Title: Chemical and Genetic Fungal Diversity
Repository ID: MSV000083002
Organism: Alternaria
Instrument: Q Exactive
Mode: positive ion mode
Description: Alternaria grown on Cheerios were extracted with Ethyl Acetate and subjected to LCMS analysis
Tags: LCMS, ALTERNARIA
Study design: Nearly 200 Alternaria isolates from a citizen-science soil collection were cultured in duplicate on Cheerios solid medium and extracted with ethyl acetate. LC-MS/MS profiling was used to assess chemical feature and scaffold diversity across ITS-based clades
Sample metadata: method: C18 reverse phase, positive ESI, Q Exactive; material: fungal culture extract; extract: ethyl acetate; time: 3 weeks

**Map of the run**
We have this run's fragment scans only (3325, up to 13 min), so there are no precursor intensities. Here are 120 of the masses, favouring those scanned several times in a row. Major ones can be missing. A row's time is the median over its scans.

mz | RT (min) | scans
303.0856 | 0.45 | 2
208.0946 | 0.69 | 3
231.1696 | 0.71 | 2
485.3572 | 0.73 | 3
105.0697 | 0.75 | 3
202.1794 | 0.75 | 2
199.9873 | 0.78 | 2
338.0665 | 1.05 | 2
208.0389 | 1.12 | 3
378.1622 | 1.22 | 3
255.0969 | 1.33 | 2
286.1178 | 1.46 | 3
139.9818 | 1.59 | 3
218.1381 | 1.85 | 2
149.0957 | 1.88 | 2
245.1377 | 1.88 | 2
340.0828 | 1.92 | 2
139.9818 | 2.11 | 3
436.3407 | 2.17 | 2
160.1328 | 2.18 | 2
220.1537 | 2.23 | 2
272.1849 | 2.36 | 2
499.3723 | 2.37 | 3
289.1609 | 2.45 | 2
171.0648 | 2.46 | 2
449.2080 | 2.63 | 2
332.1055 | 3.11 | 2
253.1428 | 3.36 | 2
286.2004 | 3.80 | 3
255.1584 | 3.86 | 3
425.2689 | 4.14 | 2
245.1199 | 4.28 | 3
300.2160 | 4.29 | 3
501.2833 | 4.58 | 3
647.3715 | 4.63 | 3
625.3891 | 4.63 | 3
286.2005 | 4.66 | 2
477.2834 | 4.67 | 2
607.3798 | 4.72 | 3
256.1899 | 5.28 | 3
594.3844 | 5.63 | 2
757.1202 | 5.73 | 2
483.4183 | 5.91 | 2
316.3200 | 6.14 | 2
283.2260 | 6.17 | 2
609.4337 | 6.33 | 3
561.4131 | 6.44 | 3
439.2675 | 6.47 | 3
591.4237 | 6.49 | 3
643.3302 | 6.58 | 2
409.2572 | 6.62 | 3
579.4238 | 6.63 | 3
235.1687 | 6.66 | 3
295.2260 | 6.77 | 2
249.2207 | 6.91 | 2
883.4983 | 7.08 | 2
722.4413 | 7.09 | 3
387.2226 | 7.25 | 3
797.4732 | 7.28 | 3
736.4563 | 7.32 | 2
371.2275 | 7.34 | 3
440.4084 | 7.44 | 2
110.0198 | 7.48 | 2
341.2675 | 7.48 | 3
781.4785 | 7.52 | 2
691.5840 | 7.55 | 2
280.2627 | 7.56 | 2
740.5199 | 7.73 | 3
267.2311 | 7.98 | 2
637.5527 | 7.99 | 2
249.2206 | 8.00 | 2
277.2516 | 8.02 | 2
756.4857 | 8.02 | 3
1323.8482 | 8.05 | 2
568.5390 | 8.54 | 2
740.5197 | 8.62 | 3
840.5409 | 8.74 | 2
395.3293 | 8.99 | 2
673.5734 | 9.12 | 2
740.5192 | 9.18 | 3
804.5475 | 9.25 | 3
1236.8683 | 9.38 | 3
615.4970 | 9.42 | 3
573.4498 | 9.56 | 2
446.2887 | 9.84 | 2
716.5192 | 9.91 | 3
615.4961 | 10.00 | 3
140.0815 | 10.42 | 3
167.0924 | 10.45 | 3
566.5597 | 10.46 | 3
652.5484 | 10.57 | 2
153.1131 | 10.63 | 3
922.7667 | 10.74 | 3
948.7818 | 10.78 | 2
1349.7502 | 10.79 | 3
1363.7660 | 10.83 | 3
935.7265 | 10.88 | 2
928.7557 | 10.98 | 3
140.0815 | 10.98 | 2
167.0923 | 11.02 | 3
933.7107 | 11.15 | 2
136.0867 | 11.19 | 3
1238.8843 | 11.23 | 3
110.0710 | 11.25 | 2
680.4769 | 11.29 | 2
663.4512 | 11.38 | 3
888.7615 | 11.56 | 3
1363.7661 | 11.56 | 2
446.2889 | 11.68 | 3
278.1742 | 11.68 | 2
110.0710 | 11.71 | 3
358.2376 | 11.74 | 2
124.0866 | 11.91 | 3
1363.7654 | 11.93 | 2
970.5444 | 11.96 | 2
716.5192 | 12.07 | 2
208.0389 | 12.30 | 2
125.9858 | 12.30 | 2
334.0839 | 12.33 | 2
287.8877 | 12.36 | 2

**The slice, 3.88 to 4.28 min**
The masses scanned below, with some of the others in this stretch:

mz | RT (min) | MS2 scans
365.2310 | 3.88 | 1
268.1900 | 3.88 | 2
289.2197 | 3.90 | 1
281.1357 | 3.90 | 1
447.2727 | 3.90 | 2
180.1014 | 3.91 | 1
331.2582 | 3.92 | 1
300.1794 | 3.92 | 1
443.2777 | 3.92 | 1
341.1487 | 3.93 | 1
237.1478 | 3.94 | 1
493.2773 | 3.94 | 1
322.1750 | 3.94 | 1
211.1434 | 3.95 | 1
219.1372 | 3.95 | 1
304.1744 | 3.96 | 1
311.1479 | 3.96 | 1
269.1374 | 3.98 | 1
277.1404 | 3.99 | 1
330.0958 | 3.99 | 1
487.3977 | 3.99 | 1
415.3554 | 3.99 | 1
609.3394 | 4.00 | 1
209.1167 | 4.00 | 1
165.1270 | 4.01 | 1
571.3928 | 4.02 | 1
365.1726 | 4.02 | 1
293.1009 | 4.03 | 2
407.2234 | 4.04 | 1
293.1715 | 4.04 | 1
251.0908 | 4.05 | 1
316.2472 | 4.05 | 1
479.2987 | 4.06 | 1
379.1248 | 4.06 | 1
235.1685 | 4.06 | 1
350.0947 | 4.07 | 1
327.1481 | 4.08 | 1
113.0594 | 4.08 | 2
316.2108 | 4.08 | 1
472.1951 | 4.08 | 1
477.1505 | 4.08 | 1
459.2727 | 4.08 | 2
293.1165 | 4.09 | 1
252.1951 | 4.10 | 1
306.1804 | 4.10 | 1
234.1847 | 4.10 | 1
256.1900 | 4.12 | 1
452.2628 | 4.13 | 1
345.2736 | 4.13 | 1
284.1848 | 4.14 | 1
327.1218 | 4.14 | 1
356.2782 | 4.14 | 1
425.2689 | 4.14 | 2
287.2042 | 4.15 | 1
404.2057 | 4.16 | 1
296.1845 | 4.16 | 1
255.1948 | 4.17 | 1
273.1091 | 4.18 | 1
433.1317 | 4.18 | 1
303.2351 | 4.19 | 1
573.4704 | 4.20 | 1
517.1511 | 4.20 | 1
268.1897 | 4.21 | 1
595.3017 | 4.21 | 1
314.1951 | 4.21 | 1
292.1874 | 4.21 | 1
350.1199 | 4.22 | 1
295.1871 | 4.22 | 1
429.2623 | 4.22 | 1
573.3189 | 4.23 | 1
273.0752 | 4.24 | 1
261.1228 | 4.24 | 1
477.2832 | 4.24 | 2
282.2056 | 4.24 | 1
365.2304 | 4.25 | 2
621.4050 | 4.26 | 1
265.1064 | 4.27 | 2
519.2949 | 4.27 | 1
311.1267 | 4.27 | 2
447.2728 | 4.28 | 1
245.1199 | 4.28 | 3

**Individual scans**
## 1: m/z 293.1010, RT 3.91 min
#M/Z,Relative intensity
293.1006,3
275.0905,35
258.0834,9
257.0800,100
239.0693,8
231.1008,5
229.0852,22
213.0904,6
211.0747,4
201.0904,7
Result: Neutral formula C15H16O6 ([M+H]+); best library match Altenuene, SMILES c1c(OC)cc(O)c2c1C1=CC(O)C(O)CC1(C)OC2=O. Stereochemistry is not determined.
Assigned peaks:
  293.1006 = C15H17O6+ precursor
  275.0905 = C15H15O5+
  257.0800 = C15H13O4+
  239.0693 = C15H11O3+
  231.1008 = C14H15O3+
  229.0852 = C14H13O3+
  213.0904 = C14H13O2+
  211.0747 = C14H11O2+
  201.0904 = C13H13O2+

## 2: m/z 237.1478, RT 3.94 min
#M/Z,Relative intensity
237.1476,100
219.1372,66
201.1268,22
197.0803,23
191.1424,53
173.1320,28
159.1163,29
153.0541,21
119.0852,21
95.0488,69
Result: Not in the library, but it fragments like parthenolide (C=C1C(=O)OC2C1CCC(C)=CCCC1(C)OC21) offset by -12.0000 = -C. 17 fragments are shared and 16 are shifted. Ion C14H21O3+, neutral C14H20O3. The scaffold is a hypothesis.
Assigned peaks:
  237.1476 = C14H21O3+ precursor
  219.1372 = C14H19O2+
  201.1268 = C14H17O+
  191.1424 = C13H19O+
  173.1320 = C13H17+
  159.1163 = C12H15+
  119.0852 = C9H11+

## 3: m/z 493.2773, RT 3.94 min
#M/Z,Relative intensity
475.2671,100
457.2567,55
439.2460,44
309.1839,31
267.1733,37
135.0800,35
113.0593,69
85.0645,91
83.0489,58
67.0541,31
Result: Best ion formula, uncertain: C27H41O8+.
Assigned peaks:
  475.2671 = C27H39O7+
  457.2567 = C27H37O6+
  439.2460 = C27H35O5+
  267.1733 = C19H23O+
  135.0800 = C9H11O+
  113.0593 = C6H9O2+
  85.0645 = C5H9O+
  83.0489 = C5H7O+
  67.0541 = C5H7+

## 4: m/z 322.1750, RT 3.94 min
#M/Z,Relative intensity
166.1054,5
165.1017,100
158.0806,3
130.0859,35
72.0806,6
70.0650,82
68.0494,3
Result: C16H24N3O4+; most likely C16H23N3O4 as [M+H]+. No structure assigned.
Assigned peaks:
  165.1017 = C9H13N2O+
  130.0859 = C6H12NO2+
  72.0806 = C4H10N+
  70.0650 = C4H8N+

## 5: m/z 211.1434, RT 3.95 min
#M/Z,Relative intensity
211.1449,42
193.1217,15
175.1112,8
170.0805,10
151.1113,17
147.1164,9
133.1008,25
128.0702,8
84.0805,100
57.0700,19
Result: The ion is C11H19N2O2+.
Assigned peaks:
  211.1449 = C11H19N2O2+ precursor
  151.1113 = C10H15O+
  133.1008 = C10H13+
  128.0702 = C6H10NO2+
  84.0805 = C5H10N+
  57.0700 = C4H9+

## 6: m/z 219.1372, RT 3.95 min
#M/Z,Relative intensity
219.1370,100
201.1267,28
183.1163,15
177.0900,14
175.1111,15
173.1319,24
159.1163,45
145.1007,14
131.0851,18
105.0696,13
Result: The ion is C14H19O2+.
Assigned peaks:
  219.1370 = C14H19O2+ precursor
  201.1267 = C14H17O+
  183.1163 = C14H15+
  177.0900 = C11H13O2+
  175.1111 = C12H15O+
  173.1319 = C13H17+
  159.1163 = C12H15+
  145.1007 = C11H13+
  131.0851 = C10H11+
  105.0696 = C8H9+

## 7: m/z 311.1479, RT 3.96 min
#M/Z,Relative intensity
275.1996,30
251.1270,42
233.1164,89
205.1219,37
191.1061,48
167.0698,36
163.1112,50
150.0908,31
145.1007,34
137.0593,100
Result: The ion is C16H23O6+.
Assigned peaks:
  251.1270 = C14H19O4+
  233.1164 = C14H17O3+
  205.1219 = C13H17O2+
  191.1061 = C12H15O2+
  167.0698 = C9H11O3+
  163.1112 = C11H15O+
  145.1007 = C11H13+
  137.0593 = C8H9O2+

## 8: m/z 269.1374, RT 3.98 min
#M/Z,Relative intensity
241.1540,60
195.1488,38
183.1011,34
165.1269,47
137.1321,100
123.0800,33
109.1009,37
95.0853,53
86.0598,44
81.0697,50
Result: The ion is C14H21O5+.
Assigned peaks:
  183.1011 = C10H15O3+
  165.1269 = C11H17O+
  137.1321 = C10H17+
  123.0800 = C8H11O+
  109.1009 = C8H13+
  95.0853 = C7H11+
  81.0697 = C6H9+

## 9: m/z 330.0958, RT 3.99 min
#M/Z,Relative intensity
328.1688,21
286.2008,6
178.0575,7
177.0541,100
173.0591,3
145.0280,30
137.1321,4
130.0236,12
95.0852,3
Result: The ion is C17H16NO6+.
Assigned peaks:
  177.0541 = C10H9O3+
  145.0280 = C9H5O2+

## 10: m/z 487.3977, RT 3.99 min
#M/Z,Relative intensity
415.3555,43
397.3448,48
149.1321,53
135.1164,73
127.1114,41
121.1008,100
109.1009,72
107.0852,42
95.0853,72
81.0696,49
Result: C28H55O6+; most likely C28H54O6 as [M+H]+. No structure assigned.
Assigned peaks:
  415.3555 = C28H47O2+
  397.3448 = C28H45O+
  149.1321 = C11H17+
  135.1164 = C10H15+
  127.1114 = C8H15O+
  109.1009 = C8H13+
  107.0852 = C8H11+
  95.0853 = C7H11+
  81.0696 = C6H9+

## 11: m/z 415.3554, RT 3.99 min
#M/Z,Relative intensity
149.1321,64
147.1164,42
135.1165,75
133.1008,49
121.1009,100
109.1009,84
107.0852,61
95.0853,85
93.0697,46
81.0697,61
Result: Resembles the [M+H-H2O]+ spectrum of 24(S)-hydroxycholesterol (CC(C)C(O)CCC(C)C1CCC2C3CC=C4CC(O)CCC4(C)C3CCC12C, m/z 385.3465); the precursor differs by +CH2O. 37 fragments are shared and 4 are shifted. Ion formula C28H47O2+.
Assigned peaks:
  149.1321 = C11H17+
  147.1164 = C11H15+
  135.1165 = C10H15+
  133.1008 = C10H13+
  109.1009 = C8H13+
  107.0852 = C8H11+
  95.0853 = C7H11+
  93.0697 = C7H9+
  81.0697 = C6H9+

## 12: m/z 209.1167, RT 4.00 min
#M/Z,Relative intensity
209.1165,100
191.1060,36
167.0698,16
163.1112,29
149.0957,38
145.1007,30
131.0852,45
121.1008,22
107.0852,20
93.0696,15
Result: The ion is C12H17O3+.
Assigned peaks:
  209.1165 = C12H17O3+ precursor
  191.1060 = C12H15O2+
  167.0698 = C9H11O3+
  163.1112 = C11H15O+
  149.0957 = C10H13O+
  145.1007 = C11H13+
  131.0852 = C10H11+
  107.0852 = C8H11+
  93.0696 = C7H9+

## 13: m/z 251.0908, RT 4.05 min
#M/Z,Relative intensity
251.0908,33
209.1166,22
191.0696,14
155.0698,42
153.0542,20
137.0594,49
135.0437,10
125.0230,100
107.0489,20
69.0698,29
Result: The ion is C13H15O5+.
Assigned peaks:
  251.0908 = C13H15O5+ precursor
  191.0696 = C11H11O3+
  155.0698 = C8H11O3+
  153.0542 = C8H9O3+
  137.0594 = C8H9O2+
  135.0437 = C8H7O2+
  125.0230 = C6H5O3+
  107.0489 = C7H7O+
  69.0698 = C5H9+

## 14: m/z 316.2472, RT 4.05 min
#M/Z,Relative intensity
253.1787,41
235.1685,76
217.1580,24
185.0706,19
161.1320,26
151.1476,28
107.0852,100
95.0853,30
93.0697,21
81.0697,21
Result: C17H34NO4+; most likely C17H30O4 as [M+NH4]+. No structure assigned.
Assigned peaks:
  253.1787 = C15H25O3+
  235.1685 = C15H23O2+
  217.1580 = C15H21O+
  161.1320 = C12H17+
  151.1476 = C11H19+
  107.0852 = C8H11+
  95.0853 = C7H11+
  93.0697 = C7H9+
  81.0697 = C6H9+

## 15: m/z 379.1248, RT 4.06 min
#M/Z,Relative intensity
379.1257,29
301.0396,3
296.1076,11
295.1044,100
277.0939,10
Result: Best ion formula, uncertain: C19H20N2NaO5+. This ion alone may not settle the call.
Assigned peaks:
  379.1257 = C19H20N2NaO5+ precursor
  295.1044 = C15H16N2NaO3+
  277.0939 = C15H14N2NaO2+

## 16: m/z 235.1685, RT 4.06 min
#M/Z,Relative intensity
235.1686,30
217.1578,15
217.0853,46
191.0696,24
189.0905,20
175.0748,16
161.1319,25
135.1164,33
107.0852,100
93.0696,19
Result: Tentatively Valerenic acid, CC(=CC1CCC(C)C2CCC(C)=C12)C(=O)O (C15H22O2, [M+H]+).
Assigned peaks:
  235.1686 = C15H23O2+ precursor
  217.1578 = C15H21O+
  161.1319 = C12H17+
  135.1164 = C10H15+
  107.0852 = C8H11+
  93.0696 = C7H9+
Candidates for C15H22O2 [M+H]+, with the chance of each:
  Valerenic acid, CC(=CC1CCC(C)C2CCC(C)=C12)C(=O)O 59%
  CC(=CCCC1(C)C2CC3C(C2)C31C)C(=O)O 4%
  other 37%

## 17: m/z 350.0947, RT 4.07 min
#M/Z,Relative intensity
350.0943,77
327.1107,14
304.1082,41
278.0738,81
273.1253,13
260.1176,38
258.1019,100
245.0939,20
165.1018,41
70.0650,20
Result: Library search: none. Tentative formulas, best first: C19H16N3O2S+ 0.71. Top candidate: [M+H]+ of C19H15N3O2S. Under C19H16N3O2S+: assigned product ions: 304.1082 C18H14N3O2+, 278.0738 C16H12N3S+, 260.1176 C17H14N3+, 258.1019 C17H12N3+, 70.0650 C4H8N+.

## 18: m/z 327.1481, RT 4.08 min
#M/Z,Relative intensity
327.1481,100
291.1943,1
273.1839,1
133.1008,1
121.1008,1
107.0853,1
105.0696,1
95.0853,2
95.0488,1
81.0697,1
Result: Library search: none. No formula scored well. Fragments with one fitting formula: 133.1008 C10H13+, 107.0853 C8H11+, 105.0696 C8H9+, 95.0853 C7H11+, 95.0488 C6H7O+, 81.0697 C6H9+.

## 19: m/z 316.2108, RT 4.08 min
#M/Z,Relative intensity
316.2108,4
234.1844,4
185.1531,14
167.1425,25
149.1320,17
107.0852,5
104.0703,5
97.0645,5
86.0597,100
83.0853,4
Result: C16H30NO5+; most likely C16H29NO5 as [M+H]+. No structure assigned.
Assigned peaks:
  316.2108 = C16H30NO5+ precursor
  234.1844 = C15H24NO+
  185.1531 = C11H21O2+
  167.1425 = C11H19O+
  149.1320 = C11H17+
  107.0852 = C8H11+
  104.0703 = C4H10NO2+
  97.0645 = C6H9O+
  86.0597 = C4H8NO+
  83.0853 = C6H11+
Candidates for C16H29NO5 [M+H]+, with the chance of each:
  O=C(O)CCCCCCCCCCC(=O)NCCCC(=O)O (in silico) 11%
  other 89%

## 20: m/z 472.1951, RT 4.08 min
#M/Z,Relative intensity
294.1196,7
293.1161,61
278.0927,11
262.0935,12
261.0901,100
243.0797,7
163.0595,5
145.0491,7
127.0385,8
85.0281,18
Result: C25H30NO8+; most likely C25H26O8 as [M+NH4]+. No structure assigned. Class: Benzene and substituted derivatives.
Assigned peaks:
  293.1161 = C19H17O3+
  278.0927 = C18H14O3+•
  261.0901 = C18H13O2+
  243.0797 = C18H11O+
  163.0595 = C6H11O5+
  145.0491 = C6H9O4+
  127.0385 = C6H7O3+
  85.0281 = C4H5O2+
Candidates for C25H26O8 [M+NH4]+, with the chance of each:
  Methyl-terfestatin A, COc1c(OC2OC(CO)C(O)C(O)C2O)c(-c2ccccc2)cc(O)c1-c1ccccc1 10%
  COc1c(-c2ccccc2)cc(OC2OC(CO)C(O)C(O)C2O)c(-c2ccccc2)c1O (in silico) 3%
  other 87%

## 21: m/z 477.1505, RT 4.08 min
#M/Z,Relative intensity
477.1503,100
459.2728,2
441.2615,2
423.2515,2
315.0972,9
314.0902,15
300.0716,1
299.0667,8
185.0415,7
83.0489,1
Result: Elutes with scan 20, and the two masses fit one molecule, C25H26O8, as [M+NH4]+ there and [M+Na]+ here. So this ion is probably C25H26NaO8+.
Assigned peaks:
  477.1503 = C25H26NaO8+ precursor
  314.0902 = C19H15NaO3+•
  299.0667 = C18H12NaO3+
  185.0415 = C6H10NaO5+
  83.0489 = C5H7O+
Candidates for C25H26O8 [M+Na]+, with the chance of each:
  Methyl-terfestatin A, COc1c(OC2OC(CO)C(O)C(O)C2O)c(-c2ccccc2)cc(O)c1-c1ccccc1 24%
  COc1cc(-c2ccccc2)c(OC2OC(CO)C(O)C(O)C2O)c(O)c1-c1ccccc1 4%
  other 72%

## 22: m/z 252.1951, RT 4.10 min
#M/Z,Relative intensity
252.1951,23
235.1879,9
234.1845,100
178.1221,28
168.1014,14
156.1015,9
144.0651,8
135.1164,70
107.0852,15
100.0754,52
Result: Appears at about the same time as scan 16, and the two masses fit one molecule, C15H22O2, as [M+H]+ there and [M+NH4]+ here. So this ion is probably C15H26NO2+.
Assigned peaks:
  252.1951 = C15H26NO2+ precursor
  234.1845 = C15H24NO+
  178.1221 = C11H16NO+
  168.1014 = C9H14NO2+
  156.1015 = C8H14NO2+
  135.1164 = C10H15+
  107.0852 = C8H11+
  100.0754 = C5H10NO+

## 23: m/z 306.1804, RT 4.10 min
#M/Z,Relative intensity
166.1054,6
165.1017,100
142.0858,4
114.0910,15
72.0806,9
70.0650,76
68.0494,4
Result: Best ion formula, uncertain: C16H24N3O3+.
Assigned peaks:
  165.1017 = C9H13N2O+
  114.0910 = C6H12NO+
  72.0806 = C4H10N+
  70.0650 = C4H8N+

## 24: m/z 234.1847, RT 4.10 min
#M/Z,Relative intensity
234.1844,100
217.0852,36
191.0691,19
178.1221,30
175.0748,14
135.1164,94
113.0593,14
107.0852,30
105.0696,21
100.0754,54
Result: C15H24NO+; most likely C15H23NO as [M+H]+. No structure assigned.
Assigned peaks:
  234.1844 = C15H24NO+ precursor
  178.1221 = C11H16NO+
  135.1164 = C10H15+
  107.0852 = C8H11+
  105.0696 = C8H9+
  100.0754 = C5H10NO+

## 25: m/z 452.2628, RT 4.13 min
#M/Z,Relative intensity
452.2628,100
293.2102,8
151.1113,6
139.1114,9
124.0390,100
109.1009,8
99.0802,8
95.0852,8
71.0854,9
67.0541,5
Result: Precursor ion composition C24H38NO7+; no structure assigned.
Assigned peaks:
  452.2628 = C24H38NO7+ precursor
  293.2102 = C18H29O3+
  151.1113 = C10H15O+
  139.1114 = C9H15O+
  124.0390 = C6H6NO2+
  109.1009 = C8H13+
  99.0802 = C6H11O+
  95.0852 = C7H11+
  71.0854 = C5H11+
  67.0541 = C5H7+

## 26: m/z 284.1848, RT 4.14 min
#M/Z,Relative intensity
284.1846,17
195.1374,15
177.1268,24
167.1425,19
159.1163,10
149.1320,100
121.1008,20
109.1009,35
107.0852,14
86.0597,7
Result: The ion is C15H26NO4+.
Assigned peaks:
  284.1846 = C15H26NO4+ precursor
  195.1374 = C12H19O2+
  177.1268 = C12H17O+
  167.1425 = C11H19O+
  159.1163 = C12H15+
  149.1320 = C11H17+
  109.1009 = C8H13+
  107.0852 = C8H11+
  86.0597 = C4H8NO+

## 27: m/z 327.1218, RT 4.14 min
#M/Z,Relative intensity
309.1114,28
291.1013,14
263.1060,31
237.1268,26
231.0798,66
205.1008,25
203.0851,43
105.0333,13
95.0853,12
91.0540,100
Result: The ion is C19H19O5+.
Assigned peaks:
  309.1114 = C19H17O4+
  291.1013 = C19H15O3+
  263.1060 = C18H15O2+
  237.1268 = C17H17O+
  231.0798 = C17H11O+
  205.1008 = C16H13+
  203.0851 = C16H11+
  105.0333 = C7H5O+
  95.0853 = C7H11+
  91.0540 = C7H7+

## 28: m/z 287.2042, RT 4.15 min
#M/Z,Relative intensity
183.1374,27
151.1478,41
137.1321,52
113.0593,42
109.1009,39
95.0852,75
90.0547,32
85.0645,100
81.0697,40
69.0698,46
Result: The ion is C15H28NO4+. What was isolated is the M+1 isotope of that ion.

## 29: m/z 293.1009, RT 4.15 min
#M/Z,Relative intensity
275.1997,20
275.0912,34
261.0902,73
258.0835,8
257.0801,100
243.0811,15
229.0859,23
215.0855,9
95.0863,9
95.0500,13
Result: [M+H]+ of C15H16O6; a weak lead is Altenuene, COc1cc(O)c2c(c1)C1=CC(O)C(O)CC1(C)OC2=O or something close to it.
Assigned peaks:
  275.0912 = C15H15O5+
  257.0801 = C15H13O4+
  229.0859 = C14H13O3+
Candidates for C15H16O6 [M+H]+, with the chance of each:
  Altenuene, COc1cc(O)c2c(c1)C1=CC(O)C(O)CC1(C)OC2=O 46%
  other 54%

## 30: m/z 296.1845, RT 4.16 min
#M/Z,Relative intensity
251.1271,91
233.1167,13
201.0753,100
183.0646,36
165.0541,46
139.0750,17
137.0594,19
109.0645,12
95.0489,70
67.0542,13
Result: C16H26NO4+; most likely C16H22O4 as [M+NH4]+. No structure assigned.
Assigned peaks:
  251.1271 = C14H19O4+
  233.1167 = C14H17O3+
  183.0646 = C9H11O4+
  165.0541 = C9H9O3+
  139.0750 = C8H11O2+
  137.0594 = C8H9O2+
  109.0645 = C7H9O+
  95.0489 = C6H7O+
  67.0542 = C5H7+

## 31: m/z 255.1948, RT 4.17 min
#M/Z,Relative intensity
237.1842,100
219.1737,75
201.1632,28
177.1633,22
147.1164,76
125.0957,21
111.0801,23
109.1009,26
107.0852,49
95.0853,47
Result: The ion is C15H27O3+.
Assigned peaks:
  237.1842 = C15H25O2+
  219.1737 = C15H23O+
  201.1632 = C15H21+
  177.1633 = C13H21+
  125.0957 = C8H13O+
  111.0801 = C7H11O+
  109.1009 = C8H13+
  107.0852 = C8H11+
  95.0853 = C7H11+

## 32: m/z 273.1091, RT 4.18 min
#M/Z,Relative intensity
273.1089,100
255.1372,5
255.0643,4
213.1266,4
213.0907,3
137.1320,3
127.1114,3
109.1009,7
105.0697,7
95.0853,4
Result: The ion is C14H18NaO4+. This ion alone may not settle the call.
Assigned peaks:
  273.1089 = C14H18NaO4+ precursor
  213.0907 = C14H13O2+
  137.1320 = C10H17+
  127.1114 = C8H15O+
  109.1009 = C8H13+
  105.0697 = C8H9+
  95.0853 = C7H11+

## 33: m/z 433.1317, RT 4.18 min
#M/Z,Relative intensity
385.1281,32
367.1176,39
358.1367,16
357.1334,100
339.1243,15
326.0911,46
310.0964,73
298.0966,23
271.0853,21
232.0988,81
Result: C23H21N4O3S+; most likely C23H20N4O3S as [M+H]+. No structure assigned.
Assigned peaks:
  385.1281 = C22H17N4O3+
  367.1176 = C22H15N4O2+
  357.1334 = C21H17N4O2+
  326.0911 = C20H12N3O2+
  310.0964 = C20H12N3O+
  298.0966 = C19H12N3O+

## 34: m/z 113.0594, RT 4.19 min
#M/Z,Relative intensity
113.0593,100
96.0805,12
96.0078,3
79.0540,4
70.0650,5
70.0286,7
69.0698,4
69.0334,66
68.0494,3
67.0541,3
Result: Tentatively (Hydroxyethyl)methacrylate, C=C(C)C(=O)OCCO (C6H10O3, [M+H-H2O]+).
Assigned peaks:
  113.0593 = C6H9O2+ precursor
  69.0698 = C5H9+
  69.0334 = C4H5O+
  67.0541 = C5H7+
Candidates for C6H10O3 [M+H-H2O]+, with the chance of each:
  (Hydroxyethyl)methacrylate, C=C(C)C(=O)OCCO 67%
  other 33%

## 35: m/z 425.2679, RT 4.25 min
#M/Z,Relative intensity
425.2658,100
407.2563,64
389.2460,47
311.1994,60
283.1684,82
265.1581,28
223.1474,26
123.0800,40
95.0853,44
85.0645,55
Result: Best ion formula, uncertain: C27H37O4+.
Assigned peaks:
  425.2658 = C27H37O4+ precursor
  407.2563 = C27H35O3+
  389.2460 = C27H33O2+
  311.1994 = C21H27O2+
  283.1684 = C19H23O2+
  265.1581 = C19H21O+
  223.1474 = C17H19+
  123.0800 = C8H11O+
  95.0853 = C7H11+
  85.0645 = C5H9O+

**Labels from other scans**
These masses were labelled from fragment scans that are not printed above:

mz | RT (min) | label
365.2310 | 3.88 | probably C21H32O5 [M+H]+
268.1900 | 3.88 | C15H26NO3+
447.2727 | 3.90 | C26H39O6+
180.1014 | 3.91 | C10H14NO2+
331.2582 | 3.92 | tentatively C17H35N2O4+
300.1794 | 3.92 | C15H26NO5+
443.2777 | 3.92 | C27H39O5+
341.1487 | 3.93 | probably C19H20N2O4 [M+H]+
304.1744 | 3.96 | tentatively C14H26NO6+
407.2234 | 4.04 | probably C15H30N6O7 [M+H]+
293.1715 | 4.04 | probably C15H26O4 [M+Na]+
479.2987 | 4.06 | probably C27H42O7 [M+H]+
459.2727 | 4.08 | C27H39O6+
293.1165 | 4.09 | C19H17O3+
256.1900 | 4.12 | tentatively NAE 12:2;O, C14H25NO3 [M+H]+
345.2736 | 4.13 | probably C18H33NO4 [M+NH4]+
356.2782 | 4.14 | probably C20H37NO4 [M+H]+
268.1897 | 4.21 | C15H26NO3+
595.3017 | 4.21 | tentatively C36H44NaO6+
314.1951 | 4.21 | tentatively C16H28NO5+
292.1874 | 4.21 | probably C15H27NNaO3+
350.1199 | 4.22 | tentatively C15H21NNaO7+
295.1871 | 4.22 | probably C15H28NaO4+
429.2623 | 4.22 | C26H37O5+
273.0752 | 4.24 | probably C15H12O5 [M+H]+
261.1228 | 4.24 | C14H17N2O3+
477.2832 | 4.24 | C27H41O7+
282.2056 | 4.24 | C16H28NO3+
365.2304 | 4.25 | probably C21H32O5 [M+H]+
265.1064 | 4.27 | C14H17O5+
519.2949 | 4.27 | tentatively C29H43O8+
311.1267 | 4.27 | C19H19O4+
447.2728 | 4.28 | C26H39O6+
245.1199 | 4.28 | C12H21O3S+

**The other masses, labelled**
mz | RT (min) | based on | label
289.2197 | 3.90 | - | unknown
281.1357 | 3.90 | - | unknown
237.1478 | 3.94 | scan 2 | C14H21O3+
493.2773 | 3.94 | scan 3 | tentatively C27H41O8+
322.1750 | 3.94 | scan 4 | probably C16H23N3O4 [M+H]+
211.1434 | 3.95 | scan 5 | C11H19N2O2+
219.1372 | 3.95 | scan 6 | C14H19O2+
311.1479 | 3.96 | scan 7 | C16H23O6+
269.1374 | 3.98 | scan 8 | C14H21O5+
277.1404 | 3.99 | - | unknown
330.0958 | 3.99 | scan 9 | C17H16NO6+
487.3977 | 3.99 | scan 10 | probably C28H54O6 [M+H]+
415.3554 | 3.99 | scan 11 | C28H47O2+
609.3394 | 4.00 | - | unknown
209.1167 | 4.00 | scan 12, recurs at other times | C12H17O3+ (perhaps background, or a peak's tail)
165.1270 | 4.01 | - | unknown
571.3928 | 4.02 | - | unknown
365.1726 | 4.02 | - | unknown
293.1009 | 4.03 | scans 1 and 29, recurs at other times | putatively Altenuene, C15H16O6 [M+H]+ (perhaps background, or a peak's tail)
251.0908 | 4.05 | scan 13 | C13H15O5+
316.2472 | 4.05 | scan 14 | probably C17H30O4 [M+NH4]+
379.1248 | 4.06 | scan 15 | tentatively C19H20N2NaO5+
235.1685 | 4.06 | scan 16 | tentatively Valerenic acid, C15H22O2 [M+H]+
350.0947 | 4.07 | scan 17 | unknown
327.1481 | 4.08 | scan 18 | unknown
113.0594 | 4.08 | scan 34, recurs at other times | tentatively (Hydroxyethyl)methacrylate, C6H10O3 [M+H-H2O]+, usually a lab contaminant (perhaps background, or a peak's tail)
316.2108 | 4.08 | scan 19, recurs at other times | probably C16H29NO5 [M+H]+ (perhaps background, or a peak's tail)
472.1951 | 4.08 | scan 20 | probably C25H26O8 [M+NH4]+
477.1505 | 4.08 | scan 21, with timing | probably [M+Na]+ of the molecule that gives 472.1951 (C25H26O8)
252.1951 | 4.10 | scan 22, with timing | probably [M+NH4]+ of the molecule that gives 235.1685 (tentatively Valerenic acid)
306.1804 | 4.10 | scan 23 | tentatively C16H24N3O3+
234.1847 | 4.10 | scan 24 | probably C15H23NO [M+H]+
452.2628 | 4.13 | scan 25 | C24H38NO7+
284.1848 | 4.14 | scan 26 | C15H26NO4+
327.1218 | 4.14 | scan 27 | C19H19O5+
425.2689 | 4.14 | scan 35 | tentatively C27H37O4+
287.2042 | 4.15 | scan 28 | perhaps an isotope peak of C15H28NO4+
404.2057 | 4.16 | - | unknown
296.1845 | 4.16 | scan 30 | probably C16H22O4 [M+NH4]+
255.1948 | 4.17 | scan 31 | C15H27O3+
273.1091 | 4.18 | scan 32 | probably C14H18NaO4+
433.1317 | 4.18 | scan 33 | probably C23H20N4O3S [M+H]+
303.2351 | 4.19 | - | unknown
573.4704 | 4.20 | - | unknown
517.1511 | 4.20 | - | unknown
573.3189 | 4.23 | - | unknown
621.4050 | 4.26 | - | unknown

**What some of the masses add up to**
- At 4.06 min, 2 masses probably come from one molecule, tentatively Valerenic acid (C15H22O2): 235.1685 [M+H]+ and 252.1951 [M+NH4]+.
- At 4.08 min, 2 masses probably come from one molecule, C25H26O8: 472.1951 [M+NH4]+ and 477.1505 [M+Na]+.